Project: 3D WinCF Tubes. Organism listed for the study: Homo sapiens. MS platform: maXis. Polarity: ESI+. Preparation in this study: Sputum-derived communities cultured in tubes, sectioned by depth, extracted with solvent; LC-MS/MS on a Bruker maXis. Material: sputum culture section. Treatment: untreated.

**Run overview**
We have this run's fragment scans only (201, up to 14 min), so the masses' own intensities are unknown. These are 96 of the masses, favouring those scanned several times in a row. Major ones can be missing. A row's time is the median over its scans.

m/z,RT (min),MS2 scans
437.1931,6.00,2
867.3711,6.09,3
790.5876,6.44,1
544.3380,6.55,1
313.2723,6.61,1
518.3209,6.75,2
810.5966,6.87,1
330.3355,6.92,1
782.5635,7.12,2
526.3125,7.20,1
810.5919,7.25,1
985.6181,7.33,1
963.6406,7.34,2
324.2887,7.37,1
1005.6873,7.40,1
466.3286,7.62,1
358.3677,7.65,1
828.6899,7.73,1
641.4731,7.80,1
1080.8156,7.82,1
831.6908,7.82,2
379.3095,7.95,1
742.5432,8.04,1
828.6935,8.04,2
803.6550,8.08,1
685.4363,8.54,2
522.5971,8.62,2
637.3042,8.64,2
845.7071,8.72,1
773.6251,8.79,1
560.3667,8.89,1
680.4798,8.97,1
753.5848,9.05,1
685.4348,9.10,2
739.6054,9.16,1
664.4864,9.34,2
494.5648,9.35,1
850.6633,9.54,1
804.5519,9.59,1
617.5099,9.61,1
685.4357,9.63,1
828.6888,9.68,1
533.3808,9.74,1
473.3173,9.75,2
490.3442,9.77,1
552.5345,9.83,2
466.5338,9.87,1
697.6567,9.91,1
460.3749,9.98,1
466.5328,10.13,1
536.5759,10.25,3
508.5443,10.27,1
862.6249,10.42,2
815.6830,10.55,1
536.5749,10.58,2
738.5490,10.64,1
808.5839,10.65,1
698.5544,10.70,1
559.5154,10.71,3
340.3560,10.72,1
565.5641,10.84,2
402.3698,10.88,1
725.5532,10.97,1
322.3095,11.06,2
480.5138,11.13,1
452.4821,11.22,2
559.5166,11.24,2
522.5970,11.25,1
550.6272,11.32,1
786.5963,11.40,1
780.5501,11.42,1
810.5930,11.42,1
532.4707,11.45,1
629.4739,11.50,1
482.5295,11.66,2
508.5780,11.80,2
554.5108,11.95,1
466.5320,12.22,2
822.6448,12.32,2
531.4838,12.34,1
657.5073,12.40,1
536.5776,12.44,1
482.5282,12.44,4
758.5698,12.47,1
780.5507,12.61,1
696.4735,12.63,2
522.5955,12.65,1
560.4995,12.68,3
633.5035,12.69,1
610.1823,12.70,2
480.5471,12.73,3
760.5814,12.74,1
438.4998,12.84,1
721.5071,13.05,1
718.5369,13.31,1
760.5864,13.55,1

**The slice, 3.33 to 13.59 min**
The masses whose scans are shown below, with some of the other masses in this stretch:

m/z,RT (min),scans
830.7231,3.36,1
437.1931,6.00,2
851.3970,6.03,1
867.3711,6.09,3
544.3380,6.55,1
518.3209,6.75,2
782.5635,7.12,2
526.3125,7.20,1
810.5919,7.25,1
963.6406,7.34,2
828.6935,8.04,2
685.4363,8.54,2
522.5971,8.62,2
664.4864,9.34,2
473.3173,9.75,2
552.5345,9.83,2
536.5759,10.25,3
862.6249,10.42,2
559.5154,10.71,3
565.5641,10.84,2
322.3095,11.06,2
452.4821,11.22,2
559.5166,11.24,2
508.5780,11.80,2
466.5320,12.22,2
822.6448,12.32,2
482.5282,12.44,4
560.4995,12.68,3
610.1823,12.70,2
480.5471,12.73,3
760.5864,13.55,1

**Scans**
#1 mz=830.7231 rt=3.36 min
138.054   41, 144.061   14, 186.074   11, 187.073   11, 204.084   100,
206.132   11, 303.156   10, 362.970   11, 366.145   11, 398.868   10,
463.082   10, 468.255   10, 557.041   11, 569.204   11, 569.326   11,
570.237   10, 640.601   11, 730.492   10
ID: Tentative composition C52H96NO6+. Much of the strong signal is not assigned to this ion.

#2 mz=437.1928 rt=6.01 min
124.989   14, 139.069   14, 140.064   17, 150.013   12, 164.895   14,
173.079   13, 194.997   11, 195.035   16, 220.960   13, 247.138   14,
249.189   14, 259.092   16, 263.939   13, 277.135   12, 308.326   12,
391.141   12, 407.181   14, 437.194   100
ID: Tentative composition C24H30NaO6+. A better scan would help confirm this.

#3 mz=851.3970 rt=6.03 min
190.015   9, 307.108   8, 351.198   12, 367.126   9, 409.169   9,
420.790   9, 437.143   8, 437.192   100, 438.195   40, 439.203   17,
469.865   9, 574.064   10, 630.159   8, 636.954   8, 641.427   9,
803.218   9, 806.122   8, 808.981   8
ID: Tentative composition C48H60NaO12+. A better scan would help confirm this. Confidence 0.77.
Peak assignments:
351.198 = C16H31O8+
641.427 = C44H58NaO2+

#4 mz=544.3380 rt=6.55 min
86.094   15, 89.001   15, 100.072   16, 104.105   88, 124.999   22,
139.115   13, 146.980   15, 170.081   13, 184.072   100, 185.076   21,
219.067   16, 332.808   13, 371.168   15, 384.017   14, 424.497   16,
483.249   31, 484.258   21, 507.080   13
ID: Tentatively the lipid LPC 20:4 (C28H50NO7P, [M+H]+). Much of the strong signal is not assigned to this ion.

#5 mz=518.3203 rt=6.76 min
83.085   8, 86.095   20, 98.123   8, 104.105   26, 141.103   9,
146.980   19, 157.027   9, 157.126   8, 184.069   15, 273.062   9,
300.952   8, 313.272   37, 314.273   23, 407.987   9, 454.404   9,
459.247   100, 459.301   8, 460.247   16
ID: Tentatively the lipid LPC 16:0 (C24H50NO7P, [M+Na]+). Confidence 0.57.
Peak assignments:
83.085 = C6H11+
86.095 = C5H12N+
146.980 = C2H5NaO4P+
313.272 = C19H37O3+
459.247 = C21H41NaO7P+

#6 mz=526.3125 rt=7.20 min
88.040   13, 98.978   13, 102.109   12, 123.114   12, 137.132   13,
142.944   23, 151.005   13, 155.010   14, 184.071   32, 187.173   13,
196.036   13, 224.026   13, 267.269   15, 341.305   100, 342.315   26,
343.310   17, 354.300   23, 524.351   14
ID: Tentatively the lipid LPS 18:0 (C24H48NO9P, [M+H]+). Confidence 0.57.
Peak assignments:
88.040 = C3H6NO2+
137.132 = C10H17+
155.010 = C3H8O5P+
196.036 = C5H11NO5P+
267.269 = C18H35O+
341.305 = C21H41O3+
354.300 = C21H40NO3+

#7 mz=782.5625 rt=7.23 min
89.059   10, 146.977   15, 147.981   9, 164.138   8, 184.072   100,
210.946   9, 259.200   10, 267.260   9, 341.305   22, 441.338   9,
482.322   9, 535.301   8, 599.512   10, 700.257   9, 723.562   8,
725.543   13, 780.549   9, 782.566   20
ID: Tentatively the lipid PC 36:4 (C44H80NO8P, [M+H]+). A better scan would help confirm this. Confidence 0.61.
Peak assignments:
341.305 = C21H41O3+
441.338 = C29H45O3+
482.322 = C23H49NO7P+
725.543 = C42H78O7P+
782.566 = precursor

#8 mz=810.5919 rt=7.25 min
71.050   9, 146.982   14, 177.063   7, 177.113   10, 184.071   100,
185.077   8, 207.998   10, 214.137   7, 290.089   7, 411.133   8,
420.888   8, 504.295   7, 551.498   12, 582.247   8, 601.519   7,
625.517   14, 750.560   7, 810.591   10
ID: Tentative composition C44H86NNaO8P+. Another ion of the same compound would help confirm this. Confidence 0.79.
Peak assignments:
146.982 = C2H5NaO4P+
810.591 = precursor

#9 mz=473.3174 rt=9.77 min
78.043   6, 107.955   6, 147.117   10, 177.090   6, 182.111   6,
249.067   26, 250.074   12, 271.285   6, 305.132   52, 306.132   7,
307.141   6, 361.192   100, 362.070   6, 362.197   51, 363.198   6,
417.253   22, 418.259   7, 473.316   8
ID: Likely formula C29H45O3P ([M+H]+, ion C29H46O3P+). Confidence 0.90. Likely class: Benzene and substituted derivatives.
Ranked candidates for C29H45O3P [M+H]+:
CC(C)(C)c1ccc(OP(C)(=O)Oc2ccc(C(C)(C)C)cc2C(C)(C)C)c(C(C)(C)C)c1 25%
bis(2,4-ditert-butylphenyl) methyl phosphite, COP(Oc1ccc(C(C)(C)C)cc1C(C)(C)C)Oc1ccc(C(C)(C)C)cc1C(C)(C)C 14%
Cc1cc(C(C)(C)C)c(OP(O)Oc2ccc(C(C)(C)C)cc2C(C)(C)C)c(C(C)(C)C)c1 11%
something else 50%
Peak assignments:
147.117 = C11H15+
305.132 = C17H22O3P+
361.192 = C21H30O3P+
417.253 = C25H38O3P+
473.316 = precursor

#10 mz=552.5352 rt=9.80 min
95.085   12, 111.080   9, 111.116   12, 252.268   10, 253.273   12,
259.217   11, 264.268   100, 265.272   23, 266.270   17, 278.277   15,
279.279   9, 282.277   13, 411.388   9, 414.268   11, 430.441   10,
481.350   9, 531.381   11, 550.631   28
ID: Cer 18:1;O2/17:0, C35H69NO3, [M+H]+; ceramide by its class-specific fragments.
Peak assignments:
95.085 = C7H11+
111.080 = C7H11O+
111.116 = C8H15+
252.268 = C17H34N+
264.268 = C18H34N+
282.277 = C18H36NO+

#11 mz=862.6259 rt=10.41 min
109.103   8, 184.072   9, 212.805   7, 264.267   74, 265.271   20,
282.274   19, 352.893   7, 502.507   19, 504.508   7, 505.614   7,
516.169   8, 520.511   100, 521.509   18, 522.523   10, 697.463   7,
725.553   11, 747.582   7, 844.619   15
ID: Level 3: C46H87NO13 | [M+H]+ | Hex2Cer 18:1;O2/16:0 or isomer.
Peak assignments:
264.267 = C18H34N+
504.508 = C34H66NO+
520.511 = C34H66NO2+
844.619 = C46H86NO12+

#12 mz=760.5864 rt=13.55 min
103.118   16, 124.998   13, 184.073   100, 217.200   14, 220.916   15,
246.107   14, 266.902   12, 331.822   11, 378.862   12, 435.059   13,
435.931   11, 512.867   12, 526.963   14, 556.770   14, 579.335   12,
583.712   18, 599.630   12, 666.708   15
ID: PC 34:1, C42H82NO8P, [M+H]+; phosphatidylcholine by its class-specific fragments.
Peak assignments:
124.998 = C2H6O4P+
246.107 = C7H21NO6P+

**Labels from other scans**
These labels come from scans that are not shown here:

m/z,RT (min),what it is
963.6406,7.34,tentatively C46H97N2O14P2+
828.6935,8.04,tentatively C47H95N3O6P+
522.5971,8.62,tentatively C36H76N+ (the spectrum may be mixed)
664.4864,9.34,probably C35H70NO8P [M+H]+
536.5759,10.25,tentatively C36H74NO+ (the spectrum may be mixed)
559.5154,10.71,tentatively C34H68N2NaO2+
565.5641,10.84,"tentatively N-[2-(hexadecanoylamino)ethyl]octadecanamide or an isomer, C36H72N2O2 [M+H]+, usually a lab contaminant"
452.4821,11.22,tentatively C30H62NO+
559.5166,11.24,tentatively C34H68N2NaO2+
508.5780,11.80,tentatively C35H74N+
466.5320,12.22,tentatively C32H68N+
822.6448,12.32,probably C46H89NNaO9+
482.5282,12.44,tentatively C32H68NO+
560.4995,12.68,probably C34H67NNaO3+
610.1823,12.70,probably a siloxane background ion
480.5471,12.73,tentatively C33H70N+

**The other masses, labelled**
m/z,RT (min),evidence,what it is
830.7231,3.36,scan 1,tentatively C52H96NO6+ (the spectrum may be mixed)
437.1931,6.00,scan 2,tentatively C24H30NaO6+
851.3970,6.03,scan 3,tentatively C48H60NaO12+
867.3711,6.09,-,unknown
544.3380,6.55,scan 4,"tentatively LPC 20:4, C28H50NO7P [M+H]+ (the spectrum may be mixed)"
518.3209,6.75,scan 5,"tentatively LPC 16:0, C24H50NO7P [M+Na]+"
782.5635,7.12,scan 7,"tentatively PC 36:4, C44H80NO8P [M+H]+"
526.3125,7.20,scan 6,"tentatively LPS 18:0, C24H48NO9P [M+H]+"
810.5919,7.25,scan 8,tentatively C44H86NNaO8P+
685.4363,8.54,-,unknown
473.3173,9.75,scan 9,probably C29H45O3P [M+H]+
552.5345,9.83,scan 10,"Cer 18:1;O2/17:0, C35H69NO3 [M+H]+"
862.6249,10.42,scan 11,"tentatively Hex2Cer 18:1;O2/16:0 or an isomer, C46H87NO13 [M+H]+"
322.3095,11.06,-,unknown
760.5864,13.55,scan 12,"PC 34:1, C42H82NO8P [M+H]+"